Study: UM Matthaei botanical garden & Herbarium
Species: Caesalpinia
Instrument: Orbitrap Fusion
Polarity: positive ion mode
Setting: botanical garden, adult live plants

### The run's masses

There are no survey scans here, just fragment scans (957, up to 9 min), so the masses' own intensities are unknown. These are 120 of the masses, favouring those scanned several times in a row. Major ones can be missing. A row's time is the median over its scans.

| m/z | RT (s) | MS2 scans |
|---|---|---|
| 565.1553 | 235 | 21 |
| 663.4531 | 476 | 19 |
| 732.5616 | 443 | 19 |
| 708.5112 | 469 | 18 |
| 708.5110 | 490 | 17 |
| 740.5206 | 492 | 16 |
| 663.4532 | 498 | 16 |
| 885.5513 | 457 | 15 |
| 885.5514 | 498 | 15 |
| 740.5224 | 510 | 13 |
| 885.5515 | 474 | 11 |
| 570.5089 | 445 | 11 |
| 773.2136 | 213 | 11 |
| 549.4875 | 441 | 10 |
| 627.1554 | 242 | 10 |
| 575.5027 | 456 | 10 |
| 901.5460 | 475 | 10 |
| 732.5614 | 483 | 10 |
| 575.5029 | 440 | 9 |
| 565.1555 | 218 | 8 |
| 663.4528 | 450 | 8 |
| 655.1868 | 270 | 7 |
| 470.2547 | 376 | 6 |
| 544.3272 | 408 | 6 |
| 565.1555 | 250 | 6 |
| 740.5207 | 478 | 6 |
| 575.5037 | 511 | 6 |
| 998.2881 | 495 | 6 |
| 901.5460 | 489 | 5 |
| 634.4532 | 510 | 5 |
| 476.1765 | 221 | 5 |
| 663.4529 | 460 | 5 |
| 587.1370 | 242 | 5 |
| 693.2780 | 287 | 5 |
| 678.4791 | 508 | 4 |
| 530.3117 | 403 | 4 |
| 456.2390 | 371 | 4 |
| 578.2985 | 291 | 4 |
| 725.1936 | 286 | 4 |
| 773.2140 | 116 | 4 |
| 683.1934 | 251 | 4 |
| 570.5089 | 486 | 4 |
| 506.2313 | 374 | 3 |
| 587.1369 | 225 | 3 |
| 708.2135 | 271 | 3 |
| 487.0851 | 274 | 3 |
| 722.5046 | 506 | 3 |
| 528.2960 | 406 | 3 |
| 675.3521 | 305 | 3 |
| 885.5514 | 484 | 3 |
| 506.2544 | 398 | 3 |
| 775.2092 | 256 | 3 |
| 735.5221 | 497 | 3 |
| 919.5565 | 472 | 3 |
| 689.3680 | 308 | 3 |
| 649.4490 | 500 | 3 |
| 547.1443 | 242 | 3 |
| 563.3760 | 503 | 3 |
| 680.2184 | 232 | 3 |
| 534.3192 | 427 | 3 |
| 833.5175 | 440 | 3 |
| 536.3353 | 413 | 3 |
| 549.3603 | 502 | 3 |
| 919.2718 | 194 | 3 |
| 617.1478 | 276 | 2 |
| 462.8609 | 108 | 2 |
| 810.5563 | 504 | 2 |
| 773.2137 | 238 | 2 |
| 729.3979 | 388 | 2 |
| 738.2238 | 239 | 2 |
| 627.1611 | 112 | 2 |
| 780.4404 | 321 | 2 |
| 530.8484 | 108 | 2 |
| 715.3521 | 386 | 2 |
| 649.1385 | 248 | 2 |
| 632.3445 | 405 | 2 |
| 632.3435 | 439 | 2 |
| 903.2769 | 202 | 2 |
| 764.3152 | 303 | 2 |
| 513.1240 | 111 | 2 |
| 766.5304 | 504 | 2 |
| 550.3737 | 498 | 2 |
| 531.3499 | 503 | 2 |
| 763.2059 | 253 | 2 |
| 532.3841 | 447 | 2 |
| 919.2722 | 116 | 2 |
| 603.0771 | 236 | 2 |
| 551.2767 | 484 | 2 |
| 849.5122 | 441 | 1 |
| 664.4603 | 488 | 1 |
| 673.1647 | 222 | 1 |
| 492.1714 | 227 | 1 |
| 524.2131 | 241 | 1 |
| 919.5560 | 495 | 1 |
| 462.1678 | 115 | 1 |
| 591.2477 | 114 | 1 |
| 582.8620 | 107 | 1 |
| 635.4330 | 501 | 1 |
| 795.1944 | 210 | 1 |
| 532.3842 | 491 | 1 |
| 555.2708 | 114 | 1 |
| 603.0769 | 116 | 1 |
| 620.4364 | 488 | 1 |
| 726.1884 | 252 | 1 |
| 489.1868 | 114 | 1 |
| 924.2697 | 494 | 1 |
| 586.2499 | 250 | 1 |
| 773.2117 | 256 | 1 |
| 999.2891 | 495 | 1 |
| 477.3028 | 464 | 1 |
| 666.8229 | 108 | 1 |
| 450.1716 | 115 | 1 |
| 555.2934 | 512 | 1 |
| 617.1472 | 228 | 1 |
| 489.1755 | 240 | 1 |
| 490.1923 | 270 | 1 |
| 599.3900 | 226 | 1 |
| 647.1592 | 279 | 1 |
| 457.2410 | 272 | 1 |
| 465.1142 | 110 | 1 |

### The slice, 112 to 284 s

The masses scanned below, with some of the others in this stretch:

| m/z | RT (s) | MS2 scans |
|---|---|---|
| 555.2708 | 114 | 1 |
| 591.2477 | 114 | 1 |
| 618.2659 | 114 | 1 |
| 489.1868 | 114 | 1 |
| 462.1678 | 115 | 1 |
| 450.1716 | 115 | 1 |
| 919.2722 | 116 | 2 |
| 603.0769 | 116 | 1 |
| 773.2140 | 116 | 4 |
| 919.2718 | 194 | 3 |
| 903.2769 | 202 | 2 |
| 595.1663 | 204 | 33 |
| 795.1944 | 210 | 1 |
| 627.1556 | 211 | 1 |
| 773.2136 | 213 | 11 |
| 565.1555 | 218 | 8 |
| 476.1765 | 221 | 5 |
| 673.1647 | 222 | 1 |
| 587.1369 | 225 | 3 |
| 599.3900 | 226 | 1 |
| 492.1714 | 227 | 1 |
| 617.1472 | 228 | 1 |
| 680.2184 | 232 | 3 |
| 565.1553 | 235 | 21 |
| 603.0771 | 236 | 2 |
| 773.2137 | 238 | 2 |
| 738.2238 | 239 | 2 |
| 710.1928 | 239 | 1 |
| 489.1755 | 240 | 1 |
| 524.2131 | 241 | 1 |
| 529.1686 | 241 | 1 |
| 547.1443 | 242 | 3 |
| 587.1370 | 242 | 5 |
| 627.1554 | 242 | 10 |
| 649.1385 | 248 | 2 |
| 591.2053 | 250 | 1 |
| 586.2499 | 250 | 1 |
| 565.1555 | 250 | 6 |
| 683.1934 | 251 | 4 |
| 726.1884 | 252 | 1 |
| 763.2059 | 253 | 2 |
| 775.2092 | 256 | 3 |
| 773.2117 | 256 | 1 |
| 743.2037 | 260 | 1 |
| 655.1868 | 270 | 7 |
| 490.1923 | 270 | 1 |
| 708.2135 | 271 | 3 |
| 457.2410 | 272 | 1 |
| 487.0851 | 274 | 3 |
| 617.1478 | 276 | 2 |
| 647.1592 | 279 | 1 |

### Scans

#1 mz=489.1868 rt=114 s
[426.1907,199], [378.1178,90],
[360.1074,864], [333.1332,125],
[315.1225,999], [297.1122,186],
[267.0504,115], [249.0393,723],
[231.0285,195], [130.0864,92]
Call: Candidate ion formulas, none certain: C24H29N2O9+, score 0.67. If C24H29N2O9+: assigned ions: 378.1178 C18H20NO8+, 360.1074 C18H18NO7+, 333.1332 C18H21O6+, 315.1225 C18H19O5+, 297.1122 C18H17O4+, 267.0504 C12H11O7+, 249.0393 C12H9O6+, 231.0285 C12H7O5+, 130.0864 C6H12NO2+.

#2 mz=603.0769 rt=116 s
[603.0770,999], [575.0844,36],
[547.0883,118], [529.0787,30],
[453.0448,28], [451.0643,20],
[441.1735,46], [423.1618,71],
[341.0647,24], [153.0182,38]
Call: Best ion formula, uncertain: C30H19O14+. Confidence 0.55.
Peak assignments:
- 153.0182 = C7H5O4+
- 341.0647 = C18H13O7+
- 451.0643 = C23H15O10+
- 453.0448 = C22H13O11+
- 529.0787 = C28H17O11+
- 547.0883 = C28H19O12+
- 575.0844 = C29H19O13+
- 603.0770 = precursor
Chance of each structure for C30H18O14 [M+H]+:
- O=C1c2c(O)cc(O)cc2OC2(c3ccc(O)c(O)c3)Oc3ccc(-c4oc5cc(O)cc(O)c5c(=O)c4O)cc3OC12O 0.13
- O=C1C(=O)C(c2ccc3c(c2)OC2(O)C(=O)c4c(O)cc(O)cc4OC2(c2ccc(O)c(O)c2)O3)Oc2cc(O)cc(O)c21 0.05
- other 0.82

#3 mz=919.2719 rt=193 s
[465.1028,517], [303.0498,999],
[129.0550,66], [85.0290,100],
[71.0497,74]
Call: Ion C39H51O25+, likely [M+H]+ of C39H50O25; structure open. Confidence 0.98. Likely class: Flavonoids.
Peak assignments:
- 71.0497 = C4H7O+
- 85.0290 = C4H5O2+
- 129.0550 = C6H9O3+
- 303.0498 = C15H11O7+
- 465.1028 = C21H21O12+
Chance of each structure for C39H50O25 [M+H]+:
- CC1OC(OCC2OC(Oc3c(-c4ccc(O)c(O)c4)oc4cc(OC5OC(CO)C(O)C(O)C5O)cc(O)c4c3=O)C(OC3OC(C)C(O)C(O)C3O)C(O)C2O)C(O)C(O)C1O 0.24
- Quercetin 3-(glucosyl-(1->4)-rhamnoside) 7-rutinoside, CC1OC(OCC2OC(Oc3cc(O)c4c(=O)c(OC5OC(C)C(OC6OC(CO)C(O)C(O)C6O)C(O)C5O)c(-c5ccc(O)c(O)c5)oc4c3)C(O)C(O)C2O)C(O)C(O)C1O 0.14
- CC1OC(OCC2OC(OC3C(Oc4c(-c5ccc(O)c(O)c5)oc5cc(OC6OC(C)C(O)C(O)C6O)cc(O)c5c4=O)OC(CO)C(O)C3O)C(O)C(O)C2O)C(O)C(O)C1O 0.06
- other 0.56

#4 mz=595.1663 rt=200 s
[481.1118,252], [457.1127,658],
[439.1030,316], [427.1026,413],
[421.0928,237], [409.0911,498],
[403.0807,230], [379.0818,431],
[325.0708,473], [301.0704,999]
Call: The ion is C27H31O15+. Confidence 1.00.
Peak assignments:
- 301.0704 = C16H13O6+
- 325.0708 = C18H13O6+
- 427.1026 = C22H19O9+
- 457.1127 = C23H21O10+
- 481.1118 = C25H21O10+

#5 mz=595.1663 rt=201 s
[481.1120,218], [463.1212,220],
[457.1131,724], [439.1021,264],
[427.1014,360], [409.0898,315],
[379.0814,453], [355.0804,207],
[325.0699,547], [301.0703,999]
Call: The ion is C27H31O15+. Confidence 1.00.
Peak assignments:
- 301.0703 = C16H13O6+
- 325.0699 = C18H13O6+
- 355.0804 = C19H15O7+
- 427.1014 = C22H19O9+
- 457.1131 = C23H21O10+
- 481.1120 = C25H21O10+

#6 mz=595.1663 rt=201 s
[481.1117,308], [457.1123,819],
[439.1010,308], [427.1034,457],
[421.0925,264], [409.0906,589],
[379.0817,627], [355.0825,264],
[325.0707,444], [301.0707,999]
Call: The ion is C27H31O15+. Confidence 1.00.
Peak assignments:
- 301.0707 = C16H13O6+
- 325.0707 = C18H13O6+
- 355.0825 = C19H15O7+
- 427.1034 = C22H19O9+
- 457.1123 = C23H21O10+
- 481.1117 = C25H21O10+

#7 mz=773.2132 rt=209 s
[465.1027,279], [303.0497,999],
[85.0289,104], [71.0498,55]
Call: Ion C33H41O21+, likely [M+H]+ of C33H40O21; structure open. Confidence 1.00. Likely class: Flavonoids.
Peak assignments:
- 71.0498 = C4H7O+
- 85.0289 = C4H5O2+
- 303.0497 = C15H11O7+
- 465.1027 = C21H21O12+
Chance of each structure for C33H40O21 [M+H]+:
- CC1OC(OC2C(Oc3c(-c4ccc(O)c(O)c4)oc4cc(OC5OC(CO)C(O)C(O)C5O)cc(O)c4c3=O)OC(CO)C(O)C2O)C(O)C(O)C1O 0.08
- CC1OC(OCC2OC(Oc3c(-c4ccc(O)cc4)oc4cc(O)c(OC5OC(CO)C(O)C(O)C5O)c(O)c4c3=O)C(O)C(O)C2O)C(O)C(O)C1O 0.04
- CC1OC(OCC2OC(Oc3cc(O)c4c(=O)c(OC5OC(CO)C(O)C(O)C5O)c(-c5ccc(O)c(O)c5)oc4c3)C(O)C(O)C2O)C(O)C(O)C1O 0.03
- other 0.85

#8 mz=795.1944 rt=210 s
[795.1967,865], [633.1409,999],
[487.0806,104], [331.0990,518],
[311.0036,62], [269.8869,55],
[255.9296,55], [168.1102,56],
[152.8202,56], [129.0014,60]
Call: Elutes with scan 7, and together they fit one molecule, C33H40O21, as [M+H]+ there and [M+Na]+ here. The ion is then C33H40NaO21+.
Peak assignments:
- 311.0036 = C12H7O10+
- 331.0990 = C12H20NaO9+
- 487.0806 = C12H23O20+
- 633.1409 = C27H30NaO16+
- 795.1967 = precursor
Chance of each structure for C33H40O21 [M+Na]+:
- quercetin 3-rutinoside-7-galactoside, CC1OC(OCC2OC(Oc3c(-c4ccc(O)c(O)c4)oc4cc(OC5OC(CO)C(O)C(O)C5O)cc(O)c4c3=O)C(O)C(O)C2O)C(O)C(O)C1O 0.15
- CC1OC(Oc2cc(O)c3c(=O)c(OC4OC(CO)C(O)C(O)C4O)c(-c4ccc(O)c(O)c4)oc3c2)C(O)C(O)C1OC1OC(CO)C(O)C(O)C1O 0.06
- other 0.79

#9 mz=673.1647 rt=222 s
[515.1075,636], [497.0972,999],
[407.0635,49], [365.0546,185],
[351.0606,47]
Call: Best ion formula, uncertain: C28H33O19+. This scan alone may not settle the call. Confidence 0.66.
Peak assignments:
- 497.0972 = C14H25O19+

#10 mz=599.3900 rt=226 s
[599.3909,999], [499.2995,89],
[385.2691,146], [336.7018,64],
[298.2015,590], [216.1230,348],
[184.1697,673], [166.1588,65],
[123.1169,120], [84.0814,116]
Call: Candidate ion formulas, none certain: C31H55N2O9+, score 0.34. Low-mass fragments fit 166.1588 C11H20N+, 123.1169 C9H15+, 84.0814 C5H10N+. Commonly read as 84.0814 (lysine or pipecolate immonium), though other structures fit.

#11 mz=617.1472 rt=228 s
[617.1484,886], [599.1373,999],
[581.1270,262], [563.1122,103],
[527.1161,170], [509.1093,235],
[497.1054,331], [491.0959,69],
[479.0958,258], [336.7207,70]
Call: Likely Vicenin 2, O=c1cc(-c2ccc(O)cc2)oc2c(C3OC(CO)C(O)C(O)C3O)c(O)c(C3OC(CO)C(O)C(O)C3O)c(O)c12 (C27H30O15, [M+Na]+). Confidence 0.82. Likely class: Flavonoids.
Peak assignments:
- 497.1054 = C23H22NaO11+
- 509.1093 = C26H21O11+
- 599.1373 = C27H28NaO14+
- 617.1484 = precursor
Chance of each structure for C27H30O15 [M+Na]+:
- Vicenin 2, O=c1cc(-c2ccc(O)cc2)oc2c(C3OC(CO)C(O)C(O)C3O)c(O)c(C3OC(CO)C(O)C(O)C3O)c(O)c12 0.82
- O=c1c(-c2ccc(O)cc2)coc2c(C3OC(CO)C(O)C(O)C3O)c(O)c(C3OC(CO)C(O)C(O)C3O)c(O)c12 0.04
- other 0.14

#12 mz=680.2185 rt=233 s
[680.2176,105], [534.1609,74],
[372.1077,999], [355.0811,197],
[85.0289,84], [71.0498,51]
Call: Ion C31H38NO16+, likely [M+H]+ of C31H37NO16; structure open. Confidence 0.89. Likely class: Flavonoids.
Peak assignments:
- 71.0498 = C4H7O+
- 85.0289 = C4H5O2+
- 355.0811 = C19H15O7+
- 372.1077 = C19H18NO7+
- 534.1609 = C25H28NO12+
- 680.2176 = precursor
Chance of each structure for C31H37NO16 [M+H]+:
- CC1OC(OC2C(Oc3c(-c4ccc(O)c(O)c4)oc4c(C5CCCN5)c(O)cc(O)c4c3=O)OC(CO)C(O)C2O)C(O)C(O)C1O (in silico) 0.15
- CC1OC(OCC2OC(Oc3c(-c4ccc(O)c(O)c4)oc4c(C5CCCN5)c(O)cc(O)c4c3=O)C(O)C(O)C2O)C(O)C(O)C1O (in silico) 0.07
- other 0.78

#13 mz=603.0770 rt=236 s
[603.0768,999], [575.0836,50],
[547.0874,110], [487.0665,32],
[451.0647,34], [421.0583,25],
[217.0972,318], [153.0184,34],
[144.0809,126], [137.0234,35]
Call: Best ion formula, uncertain: C30H19O14+. This scan alone may not settle the call.

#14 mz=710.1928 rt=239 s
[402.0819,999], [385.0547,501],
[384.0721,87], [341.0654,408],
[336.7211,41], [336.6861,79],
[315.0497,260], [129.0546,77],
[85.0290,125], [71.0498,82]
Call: Best ion formula, uncertain: C31H36NO18+. This scan alone may not settle the call. Confidence 0.77.
Peak assignments:
- 71.0498 = C4H7O+
- 85.0290 = C4H5O2+
- 129.0546 = C6H9O3+
- 315.0497 = C16H11O7+
- 341.0654 = C18H13O7+
- 384.0721 = C19H14NO8+
- 385.0547 = C19H13O9+
- 402.0819 = C19H16NO9+

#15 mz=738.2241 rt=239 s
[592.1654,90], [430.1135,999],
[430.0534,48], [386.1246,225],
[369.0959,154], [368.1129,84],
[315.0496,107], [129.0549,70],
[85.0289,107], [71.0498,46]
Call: Ion C33H40NO18+, likely [M+H]+ of C33H39NO18; structure open. Confidence 0.77. Likely class: Flavonoids.
Peak assignments:
- 71.0498 = C4H7O+
- 85.0289 = C4H5O2+
- 129.0549 = C6H9O3+
- 315.0496 = C16H11O7+
- 368.1129 = C20H18NO6+
- 369.0959 = C20H17O7+
- 386.1246 = C20H20NO7+
- 430.1135 = C21H20NO9+
- 592.1654 = C27H30NO14+

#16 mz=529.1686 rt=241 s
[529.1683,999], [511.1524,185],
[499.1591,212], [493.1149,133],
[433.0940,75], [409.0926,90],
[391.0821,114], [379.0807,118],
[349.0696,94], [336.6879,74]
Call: Best ion formula, uncertain: C25H30NaO11+. This scan alone may not settle the call.

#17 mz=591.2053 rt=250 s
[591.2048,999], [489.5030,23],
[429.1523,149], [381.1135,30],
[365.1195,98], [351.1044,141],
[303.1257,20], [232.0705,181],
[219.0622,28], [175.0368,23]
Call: Tentatively Citrusin B, COc1cc(C(O)C(CO)Oc2c(OC)cc(C=CCO)cc2OC)ccc1OC1OC(CO)C(O)C(O)C1O or a related isomer (C27H36O13, [M+Na]+). Confidence 0.59. Likely class: Lignan glycosides.
Peak assignments:
- 175.0368 = C8H8NaO3+
- 219.0622 = C10H12NaO4+
- 232.0705 = C11H13NaO4+•
- 351.1044 = C15H20NaO8+
- 365.1195 = C16H22NaO8+
- 429.1523 = C21H26NaO8+
- 591.2048 = precursor

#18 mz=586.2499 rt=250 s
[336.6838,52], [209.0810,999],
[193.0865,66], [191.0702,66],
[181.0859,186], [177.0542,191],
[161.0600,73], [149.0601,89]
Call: Appears at about the same time as scan 17, and the two masses fit one molecule, C27H36O13, as [M+Na]+ there and [M+NH4]+ here. Tentatively Citrusin B, COc1cc(C(O)C(CO)Oc2c(OC)cc(C=CCO)cc2OC)ccc1OC1OC(CO)C(O)C(O)C1O or a related isomer (C27H36O13, [M+NH4]+). Confidence 0.52.
Peak assignments:
- 149.0601 = C9H9O2+
- 161.0600 = C10H9O2+
- 177.0542 = C10H9O3+
- 181.0859 = C10H13O3+
- 191.0702 = C11H11O3+
- 193.0865 = C11H13O3+
- 209.0810 = C11H13O4+
Chance of each structure for C27H36O13 [M+NH4]+:
- Citrusin B, COc1cc(C(O)C(CO)Oc2c(OC)cc(C=CCO)cc2OC)ccc1OC1OC(CO)C(O)C(O)C1O 0.30
- Guaiacylglycerol beta-sinapyl ether 7-O-glucoside, COc1cc(C(OC2OC(CO)C(O)C(O)C2O)C(CO)Oc2c(OC)cc(C=CCO)cc2OC)ccc1O 0.11
- COc1cc(C(O)C(CO)Oc2c(OC)cc(C=CCOC3OC(CO)C(O)C(O)C3O)cc2OC)ccc1O 0.03
- other 0.56

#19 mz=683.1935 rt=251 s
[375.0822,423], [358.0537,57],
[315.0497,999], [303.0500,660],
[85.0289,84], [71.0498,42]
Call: Candidate ion formulas, none certain: C29H35N2O17+, score 0.59. If C29H35N2O17+: fragments: 315.0497 C16H11O7+, 303.0500 C15H11O7+, 85.0289 C4H5O2+, 71.0498 C4H7O+.

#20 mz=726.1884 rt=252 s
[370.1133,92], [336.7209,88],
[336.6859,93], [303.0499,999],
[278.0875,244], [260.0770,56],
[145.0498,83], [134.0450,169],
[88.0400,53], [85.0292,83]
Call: Ion C31H36NO19+, likely [M+H]+ of C31H35NO19; structure open. Confidence 0.82. Likely class: Flavonoids.
Peak assignments:
- 85.0292 = C4H5O2+
- 88.0400 = C3H6NO2+
- 134.0450 = C4H8NO4+
- 145.0498 = C6H9O4+
- 260.0770 = C10H14NO7+
- 278.0875 = C10H16NO8+
- 303.0499 = C15H11O7+
- 370.1133 = C16H20NO9+

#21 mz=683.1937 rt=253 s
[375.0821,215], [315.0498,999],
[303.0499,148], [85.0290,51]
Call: Candidate ion formulas, none certain: C29H35N2O17+, score 0.67. If C29H35N2O17+: assigned product ions: 315.0498 C16H11O7+, 303.0499 C15H11O7+, 85.0290 C4H5O2+.

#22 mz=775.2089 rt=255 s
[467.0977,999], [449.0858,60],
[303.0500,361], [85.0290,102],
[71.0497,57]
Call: Ion C36H39O19+, likely [M+H]+ of C36H38O19; structure open. Confidence 0.89.
Peak assignments:
- 71.0497 = C4H7O+
- 85.0290 = C4H5O2+
- 303.0500 = C15H11O7+
- 449.0858 = C24H17O9+
- 467.0977 = C24H19O10+

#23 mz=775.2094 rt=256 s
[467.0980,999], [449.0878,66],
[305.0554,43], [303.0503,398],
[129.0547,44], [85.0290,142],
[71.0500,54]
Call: Ion C36H39O19+, likely [M+H]+ of C36H38O19; structure open. Confidence 0.89.
Peak assignments:
- 71.0500 = C4H7O+
- 85.0290 = C4H5O2+
- 129.0547 = C6H9O3+
- 303.0503 = C15H11O7+
- 449.0878 = C24H17O9+
- 467.0980 = C24H19O10+

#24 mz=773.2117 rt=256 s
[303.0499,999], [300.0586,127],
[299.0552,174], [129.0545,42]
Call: Ion C33H41O21+, likely [M+H]+ of C33H40O21; structure open. Confidence 0.94. Likely class: Flavonoids.
Peak assignments:
- 129.0545 = C6H9O3+
- 299.0552 = C16H11O6+
- 303.0499 = C15H11O7+
Chance of each structure for C33H40O21 [M+H]+:
- CC1OC(OC2C(Oc3c(-c4ccc(O)c(O)c4)oc4cc(OC5OC(CO)C(O)C(O)C5O)cc(O)c4c3=O)OC(CO)C(O)C2O)C(O)C(O)C1O 0.08
- CC1OC(OCC2OC(Oc3c(-c4ccc(O)cc4)oc4cc(O)c(OC5OC(CO)C(O)C(O)C5O)c(O)c4c3=O)C(O)C(O)C2O)C(O)C(O)C1O 0.04
- CC1OC(OCC2OC(Oc3cc(O)c4c(=O)c(OC5OC(CO)C(O)C(O)C5O)c(-c5ccc(O)c(O)c5)oc4c3)C(O)C(O)C2O)C(O)C(O)C1O 0.03
- other 0.85

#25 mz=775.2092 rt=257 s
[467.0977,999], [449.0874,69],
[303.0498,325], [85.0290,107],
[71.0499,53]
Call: Ion C36H39O19+, likely [M+H]+ of C36H38O19; structure open. Confidence 0.89.
Peak assignments:
- 71.0499 = C4H7O+
- 85.0290 = C4H5O2+
- 303.0498 = C15H11O7+
- 449.0874 = C24H17O9+
- 467.0977 = C24H19O10+

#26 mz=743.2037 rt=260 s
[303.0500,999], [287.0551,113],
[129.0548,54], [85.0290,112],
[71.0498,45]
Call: The ion is C32H39O20+. Confidence 1.00. Likely class: Flavonoids.
Peak assignments:
- 71.0498 = C4H7O+
- 85.0290 = C4H5O2+
- 129.0548 = C6H9O3+
- 287.0551 = C15H11O6+
- 303.0500 = C15H11O7+

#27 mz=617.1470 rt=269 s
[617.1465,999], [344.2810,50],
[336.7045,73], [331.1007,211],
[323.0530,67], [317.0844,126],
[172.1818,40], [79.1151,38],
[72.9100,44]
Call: Ion C27H30NaO15+, likely [M+Na]+ of C27H30O15; structure open. Confidence 0.86.
Peak assignments:
- 317.0844 = C11H18NaO9+
- 323.0530 = C16H12NaO6+
- 331.1007 = C12H20NaO9+
- 617.1465 = precursor
Chance of each structure for C27H30O15 [M+Na]+:
- kaempferol-3-O-rutinoside, CC1OC(OCC2OC(Oc3c(-c4ccc(O)cc4)oc4cc(O)cc(O)c4c3=O)C(O)C(O)C2O)C(O)C(O)C1O 0.47
- COc1cc(OC2OCC(O)(COC3OC(CO)C(O)C(O)C3O)C2O)c2c(-c3ccc(O)c(O)c3)cc(=O)oc2c1 0.11
- Nervilifordin a, COc1cc(O)c2c(=O)c(OC3OC(CO)C(OC4OCC(O)C(O)C4O)C(O)C3O)c(-c3ccc(O)cc3)oc2c1 0.05
- Kaempferol-7-O-neohesperidoside, CC1OC(OC2C(Oc3c(-c4ccc(O)cc4)oc4cc(O)cc(O)c4c3=O)OC(CO)C(O)C2O)C(O)C(O)C1O 0.05
- COc1c(OC2OC(CO)C(OC3OCC(O)C(O)C3O)C(O)C2O)cc2occ(-c3ccc(O)cc3)c(=O)c2c1O 0.04
- other 0.28

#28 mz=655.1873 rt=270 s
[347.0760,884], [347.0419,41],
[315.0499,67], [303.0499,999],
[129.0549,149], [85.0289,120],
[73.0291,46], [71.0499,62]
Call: The ion is C29H35O17+. Confidence 1.00. Likely class: Flavonoids.
Peak assignments:
- 71.0499 = C4H7O+
- 73.0291 = C3H5O2+
- 85.0289 = C4H5O2+
- 129.0549 = C6H9O3+
- 303.0499 = C15H11O7+
- 315.0499 = C16H11O7+
- 347.0419 = C16H11O9+
- 347.0760 = C17H15O8+

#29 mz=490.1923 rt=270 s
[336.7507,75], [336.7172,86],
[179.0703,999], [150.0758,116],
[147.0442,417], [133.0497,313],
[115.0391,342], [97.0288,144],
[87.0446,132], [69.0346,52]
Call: Ion C21H32NO12+, likely [M+NH4]+ of C21H28O12; structure open. Confidence 0.90.
Peak assignments:
- 87.0446 = C4H7O2+
- 97.0288 = C5H5O2+
- 115.0391 = C5H7O3+
- 133.0497 = C5H9O4+
- 147.0442 = C9H7O2+
- 150.0758 = C5H12NO4+
- 179.0703 = C10H11O3+

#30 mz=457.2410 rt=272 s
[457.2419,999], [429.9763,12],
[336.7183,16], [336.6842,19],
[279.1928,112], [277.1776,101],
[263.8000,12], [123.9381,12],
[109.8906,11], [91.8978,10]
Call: Best ion formula, uncertain: C21H38NaO9+. Confidence 0.52.
Peak assignments:
- 277.1776 = C15H26NaO3+
- 279.1928 = C15H28NaO3+
- 457.2419 = precursor

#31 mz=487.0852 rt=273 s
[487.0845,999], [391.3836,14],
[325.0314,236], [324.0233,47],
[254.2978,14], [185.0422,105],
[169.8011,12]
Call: Tentatively Hyperoside, O=c1c(OC2OC(CO)C(O)C(O)C2O)c(-c2ccc(O)c(O)c2)oc2cc(O)cc(O)c12 or a related isomer (C21H20O12, [M+Na]+). Confidence 0.64. Likely class: Flavonoids.
Peak assignments:
- 185.0422 = C6H10NaO5+
- 324.0233 = C15H9NaO7+•
- 325.0314 = C15H10NaO7+
- 487.0845 = precursor

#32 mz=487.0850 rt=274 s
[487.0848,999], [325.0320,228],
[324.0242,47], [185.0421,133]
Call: Tentatively Hyperoside, O=c1c(OC2OC(CO)C(O)C(O)C2O)c(-c2ccc(O)c(O)c2)oc2cc(O)cc(O)c12 or a related isomer (C21H20O12, [M+Na]+). Confidence 0.65. Likely class: Flavonoids.
Peak assignments:
- 185.0421 = C6H10NaO5+
- 324.0242 = C15H9NaO7+•
- 325.0320 = C15H10NaO7+
- 487.0848 = precursor

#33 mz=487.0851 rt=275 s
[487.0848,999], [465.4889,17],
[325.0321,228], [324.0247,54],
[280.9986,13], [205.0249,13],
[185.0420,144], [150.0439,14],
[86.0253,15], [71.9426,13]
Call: Tentatively Hyperoside, O=c1c(OC2OC(CO)C(O)C(O)C2O)c(-c2ccc(O)c(O)c2)oc2cc(O)cc(O)c12 or a related isomer (C21H20O12, [M+Na]+). Confidence 0.63. Likely class: Flavonoids.
Peak assignments:
- 185.0420 = C6H10NaO5+
- 324.0247 = C15H9NaO7+•
- 325.0321 = C15H10NaO7+
- 487.0848 = precursor

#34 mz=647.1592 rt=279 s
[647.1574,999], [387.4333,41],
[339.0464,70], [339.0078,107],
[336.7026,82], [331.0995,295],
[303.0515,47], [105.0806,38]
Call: Ion C28H32NaO16+, likely [M+Na]+ of C28H32O16; structure open. Confidence 0.93. Likely class: Flavonoids.
Peak assignments:
- 303.0515 = C15H11O7+
- 331.0995 = C12H20NaO9+
- 339.0464 = C16H12NaO7+
- 647.1574 = precursor
Chance of each structure for C28H32O16 [M+Na]+:
- COc1cc(-c2oc3cc(O)cc(O)c3c(=O)c2OCC2OC(OC3OC(C)C(O)C(O)C3O)C(O)C(O)C2O)ccc1O 0.23
- isorhamnetin-3-O-rutinoside, COc1cc(-c2oc3cc(O)cc(O)c3c(=O)c2OC2OC(COC3OC(C)C(O)C(O)C3O)C(O)C(O)C2O)ccc1O 0.12
- COc1cc(-c2oc3cc(OC4OC(COC5OC(C)C(O)C(O)C5O)C(O)C(O)C4O)cc(O)c3c(=O)c2O)ccc1O 0.06
- 3'-Methoxy-3,5,4'-trihydroxyflavone-7-neohesperidoside, COc1cc(-c2oc3cc(OC4OC(CO)C(O)C(O)C4OC4OC(C)C(O)C(O)C4O)cc(O)c3c(=O)c2O)ccc1O 0.05
- COc1cc(-c2oc3cc(O)cc(O)c3c(=O)c2O)ccc1OC1OC(CO)C(O)C(O)C1OC1OC(C)C(O)C(O)C1O 0.05
- other 0.49

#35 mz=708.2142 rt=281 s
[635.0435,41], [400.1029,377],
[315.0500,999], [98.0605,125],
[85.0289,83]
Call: Ion C32H38NO17+, likely [M+H]+ of C32H37NO17; structure open. Confidence 0.95.
Peak assignments:
- 85.0289 = C4H5O2+
- 98.0605 = C5H8NO+
- 315.0500 = C16H11O7+
- 400.1029 = C20H18NO8+

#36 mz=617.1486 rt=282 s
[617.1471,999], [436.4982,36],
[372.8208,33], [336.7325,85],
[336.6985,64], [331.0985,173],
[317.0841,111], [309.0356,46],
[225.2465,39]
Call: Tentatively kaempferol-3-O-rutinoside, CC1OC(OCC2OC(Oc3c(-c4ccc(O)cc4)oc4cc(O)cc(O)c4c3=O)C(O)C(O)C2O)C(O)C(O)C1O or a related isomer (C27H30O15, [M+Na]+). Confidence 0.66.
Peak assignments:
- 309.0356 = C15H10NaO6+
- 317.0841 = C11H18NaO9+
- 617.1471 = precursor
Chance of each structure for C27H30O15 [M+Na]+:
- kaempferol-3-O-rutinoside, CC1OC(OCC2OC(Oc3c(-c4ccc(O)cc4)oc4cc(O)cc(O)c4c3=O)C(O)C(O)C2O)C(O)C(O)C1O 0.49
- Kaempferol-7-O-neohesperidoside, CC1OC(OC2C(Oc3cc(O)c4c(=O)c(O)c(-c5ccc(O)cc5)oc4c3)OC(CO)C(O)C2O)C(O)C(O)C1O 0.10
- Multiflorin B, CC1OC(Oc2c(-c3ccc(O)cc3)oc3cc(O)cc(O)c3c2=O)C(O)C(O)C1OC1OC(CO)C(O)C(O)C1O 0.05
- CC1OC(OCC2OC(Oc3cc(O)cc4oc(-c5ccc(O)cc5)c(O)c(=O)c34)C(O)C(O)C2O)C(O)C(O)C1O 0.03
- Kaempferol 7-O-rutinoside, CC1OC(OCC2OC(Oc3cc(O)c4c(=O)c(O)c(-c5ccc(O)cc5)oc4c3)C(O)C(O)C2O)C(O)C(O)C1O 0.03
- other 0.30

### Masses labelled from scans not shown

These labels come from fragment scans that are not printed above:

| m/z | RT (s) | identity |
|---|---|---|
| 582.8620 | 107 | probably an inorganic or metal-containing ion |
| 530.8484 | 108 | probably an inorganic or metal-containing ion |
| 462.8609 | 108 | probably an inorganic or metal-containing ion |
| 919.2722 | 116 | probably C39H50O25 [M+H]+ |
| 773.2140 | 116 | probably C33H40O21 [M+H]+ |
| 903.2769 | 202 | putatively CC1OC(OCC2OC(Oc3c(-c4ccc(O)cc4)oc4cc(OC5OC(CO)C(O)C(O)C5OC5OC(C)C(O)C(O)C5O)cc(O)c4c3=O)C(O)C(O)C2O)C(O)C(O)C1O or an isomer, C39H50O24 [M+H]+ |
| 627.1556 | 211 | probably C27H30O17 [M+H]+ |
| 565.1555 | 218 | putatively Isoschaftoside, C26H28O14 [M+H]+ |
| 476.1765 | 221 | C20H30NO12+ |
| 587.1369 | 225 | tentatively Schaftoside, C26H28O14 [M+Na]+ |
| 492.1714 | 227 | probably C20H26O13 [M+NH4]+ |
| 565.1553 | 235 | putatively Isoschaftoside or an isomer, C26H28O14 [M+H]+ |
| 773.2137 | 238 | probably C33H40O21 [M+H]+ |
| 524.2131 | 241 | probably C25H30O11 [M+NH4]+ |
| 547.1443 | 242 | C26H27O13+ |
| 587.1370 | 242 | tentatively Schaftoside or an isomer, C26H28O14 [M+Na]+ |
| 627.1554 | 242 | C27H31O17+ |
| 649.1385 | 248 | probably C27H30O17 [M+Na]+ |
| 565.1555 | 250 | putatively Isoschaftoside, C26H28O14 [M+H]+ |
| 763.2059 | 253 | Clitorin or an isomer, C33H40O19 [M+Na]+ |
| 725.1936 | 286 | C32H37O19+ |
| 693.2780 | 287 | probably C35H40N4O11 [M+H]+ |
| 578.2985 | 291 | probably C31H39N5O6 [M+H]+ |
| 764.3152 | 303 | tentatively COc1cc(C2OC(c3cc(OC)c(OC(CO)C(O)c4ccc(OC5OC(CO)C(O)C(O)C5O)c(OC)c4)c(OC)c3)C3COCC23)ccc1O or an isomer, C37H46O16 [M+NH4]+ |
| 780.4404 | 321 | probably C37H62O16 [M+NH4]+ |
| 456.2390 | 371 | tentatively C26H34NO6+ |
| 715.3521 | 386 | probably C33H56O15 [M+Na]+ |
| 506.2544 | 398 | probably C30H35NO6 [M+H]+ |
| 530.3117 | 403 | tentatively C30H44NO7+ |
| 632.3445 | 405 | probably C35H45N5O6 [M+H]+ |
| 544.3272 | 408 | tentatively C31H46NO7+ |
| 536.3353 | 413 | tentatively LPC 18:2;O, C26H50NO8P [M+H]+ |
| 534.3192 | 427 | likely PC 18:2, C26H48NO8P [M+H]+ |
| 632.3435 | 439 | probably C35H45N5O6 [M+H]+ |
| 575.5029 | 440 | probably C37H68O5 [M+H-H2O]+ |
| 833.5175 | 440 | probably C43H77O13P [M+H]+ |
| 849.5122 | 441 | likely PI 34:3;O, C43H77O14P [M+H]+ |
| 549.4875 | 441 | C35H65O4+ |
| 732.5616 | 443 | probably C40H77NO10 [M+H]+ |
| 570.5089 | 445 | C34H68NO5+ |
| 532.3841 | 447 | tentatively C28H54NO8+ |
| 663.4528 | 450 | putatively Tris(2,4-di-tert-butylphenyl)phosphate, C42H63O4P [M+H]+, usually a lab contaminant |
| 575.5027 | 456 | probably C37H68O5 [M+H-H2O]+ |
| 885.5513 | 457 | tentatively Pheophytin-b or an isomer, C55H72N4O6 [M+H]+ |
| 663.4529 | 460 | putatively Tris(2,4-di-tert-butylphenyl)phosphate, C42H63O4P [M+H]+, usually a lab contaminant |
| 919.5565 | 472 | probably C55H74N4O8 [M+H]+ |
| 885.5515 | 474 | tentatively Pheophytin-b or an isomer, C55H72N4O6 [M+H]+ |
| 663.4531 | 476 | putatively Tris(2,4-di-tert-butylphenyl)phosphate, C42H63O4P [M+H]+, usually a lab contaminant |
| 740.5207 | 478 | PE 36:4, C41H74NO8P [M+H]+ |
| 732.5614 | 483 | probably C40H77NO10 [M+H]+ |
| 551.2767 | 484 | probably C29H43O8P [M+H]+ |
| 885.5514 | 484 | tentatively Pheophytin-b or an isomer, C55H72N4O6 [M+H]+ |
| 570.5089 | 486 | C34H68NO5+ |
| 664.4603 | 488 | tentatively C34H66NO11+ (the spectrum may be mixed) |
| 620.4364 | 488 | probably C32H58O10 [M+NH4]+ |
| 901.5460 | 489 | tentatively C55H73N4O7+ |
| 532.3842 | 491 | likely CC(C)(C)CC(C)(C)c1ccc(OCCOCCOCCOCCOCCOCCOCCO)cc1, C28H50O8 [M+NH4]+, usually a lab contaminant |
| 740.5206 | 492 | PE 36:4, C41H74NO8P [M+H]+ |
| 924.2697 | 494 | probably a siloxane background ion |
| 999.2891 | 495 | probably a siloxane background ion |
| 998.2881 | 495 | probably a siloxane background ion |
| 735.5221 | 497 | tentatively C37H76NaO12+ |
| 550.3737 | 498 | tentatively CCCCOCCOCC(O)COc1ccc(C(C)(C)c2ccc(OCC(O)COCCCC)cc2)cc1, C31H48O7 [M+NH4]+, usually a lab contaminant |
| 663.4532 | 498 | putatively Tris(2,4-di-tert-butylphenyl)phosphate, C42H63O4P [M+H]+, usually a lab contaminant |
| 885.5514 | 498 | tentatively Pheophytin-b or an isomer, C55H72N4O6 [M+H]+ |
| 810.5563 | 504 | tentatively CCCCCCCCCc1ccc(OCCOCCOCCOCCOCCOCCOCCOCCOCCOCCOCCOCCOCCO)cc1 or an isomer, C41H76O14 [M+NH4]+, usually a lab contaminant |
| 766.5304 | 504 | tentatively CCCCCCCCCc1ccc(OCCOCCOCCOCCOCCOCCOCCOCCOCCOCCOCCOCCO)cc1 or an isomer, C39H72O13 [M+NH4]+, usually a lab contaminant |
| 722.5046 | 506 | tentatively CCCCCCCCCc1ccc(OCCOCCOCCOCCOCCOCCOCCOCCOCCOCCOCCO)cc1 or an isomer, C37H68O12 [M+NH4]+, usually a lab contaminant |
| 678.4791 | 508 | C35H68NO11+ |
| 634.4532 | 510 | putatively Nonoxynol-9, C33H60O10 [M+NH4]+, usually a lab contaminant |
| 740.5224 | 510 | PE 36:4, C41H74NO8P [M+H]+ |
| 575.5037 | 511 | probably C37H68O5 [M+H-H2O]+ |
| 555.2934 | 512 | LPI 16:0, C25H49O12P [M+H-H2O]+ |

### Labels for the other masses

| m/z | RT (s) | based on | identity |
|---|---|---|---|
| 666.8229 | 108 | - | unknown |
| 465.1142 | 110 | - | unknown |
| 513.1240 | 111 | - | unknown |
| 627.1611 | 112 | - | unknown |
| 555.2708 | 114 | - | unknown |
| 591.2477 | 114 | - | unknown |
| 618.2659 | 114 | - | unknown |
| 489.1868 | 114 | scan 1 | unknown |
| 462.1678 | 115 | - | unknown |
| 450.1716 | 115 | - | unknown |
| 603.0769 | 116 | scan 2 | tentatively C30H19O14+ |
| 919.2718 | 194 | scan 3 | probably C39H50O25 [M+H]+ |
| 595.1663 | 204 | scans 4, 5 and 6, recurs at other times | C27H31O15+ (perhaps background, or a peak's tail) |
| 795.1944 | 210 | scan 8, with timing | probably [M+Na]+ of the molecule that gives 773.2136 (C33H40O21) |
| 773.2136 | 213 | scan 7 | probably C33H40O21 [M+H]+ |
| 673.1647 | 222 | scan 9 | tentatively C28H33O19+ |
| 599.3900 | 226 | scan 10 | unknown |
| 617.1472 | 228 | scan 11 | likely Vicenin 2, C27H30O15 [M+Na]+ |
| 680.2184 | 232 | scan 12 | probably C31H37NO16 [M+H]+ |
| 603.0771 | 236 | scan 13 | tentatively C30H19O14+ |
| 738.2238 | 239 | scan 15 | probably C33H39NO18 [M+H]+ |
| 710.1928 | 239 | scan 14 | tentatively C31H36NO18+ |
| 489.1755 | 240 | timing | probably [M+H-H2O]+ of the molecule that gives 524.2131 (C25H30O11) |
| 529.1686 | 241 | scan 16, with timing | probably [M+Na]+ of the molecule that gives 524.2131 (C25H30O11) |
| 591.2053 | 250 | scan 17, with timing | probably [M+Na]+ of the molecule that gives 586.2499 (tentatively Citrusin B or an isomer) |
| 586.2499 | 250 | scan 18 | tentatively Citrusin B or an isomer, C27H36O13 [M+NH4]+ |
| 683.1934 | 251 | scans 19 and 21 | unknown |
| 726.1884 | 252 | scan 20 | probably C31H35NO19 [M+H]+ |
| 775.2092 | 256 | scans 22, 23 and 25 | probably C36H38O19 [M+H]+ |
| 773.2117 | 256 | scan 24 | probably C33H40O21 [M+H]+ |
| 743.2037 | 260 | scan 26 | C32H39O20+ |
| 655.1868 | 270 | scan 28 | C29H35O17+ |
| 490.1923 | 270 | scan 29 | probably C21H28O12 [M+NH4]+ |
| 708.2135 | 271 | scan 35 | probably C32H37NO17 [M+H]+ |
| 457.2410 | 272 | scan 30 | tentatively C21H38NaO9+ |
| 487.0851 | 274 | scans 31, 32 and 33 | tentatively Hyperoside or an isomer, C21H20O12 [M+Na]+ |
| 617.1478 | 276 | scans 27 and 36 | tentatively kaempferol-3-O-rutinoside or an isomer, C27H30O15 [M+Na]+ |
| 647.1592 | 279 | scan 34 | probably C28H32O16 [M+Na]+ |
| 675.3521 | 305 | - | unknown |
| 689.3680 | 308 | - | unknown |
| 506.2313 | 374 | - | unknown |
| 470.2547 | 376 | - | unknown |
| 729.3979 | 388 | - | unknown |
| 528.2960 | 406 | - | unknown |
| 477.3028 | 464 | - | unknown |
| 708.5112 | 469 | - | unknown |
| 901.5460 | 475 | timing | probably [M+H-H2O]+ of the molecule that gives 919.5565 (C55H74N4O8) |
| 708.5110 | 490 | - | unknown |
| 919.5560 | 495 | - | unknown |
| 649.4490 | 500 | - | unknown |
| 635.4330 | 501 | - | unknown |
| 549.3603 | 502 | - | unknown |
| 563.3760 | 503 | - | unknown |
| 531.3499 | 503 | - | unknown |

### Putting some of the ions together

- At 213 s, 2 masses probably come from one molecule, C33H40O21: 773.2136 [M+H]+ and 795.1944 [M+Na]+.
- At 241 s, 3 masses probably come from one molecule, C25H30O11: 524.2131 [M+NH4]+, 529.1686 [M+Na]+ and 489.1755 [M+H-H2O]+.
- At 250 s, 2 masses probably come from one molecule, tentatively Citrusin B or an isomer (C27H36O13): 586.2499 [M+NH4]+ and 591.2053 [M+Na]+.
- At 472 s, 2 masses probably come from one molecule, C55H74N4O8: 919.5565 [M+H]+ and 901.5460 [M+H-H2O]+.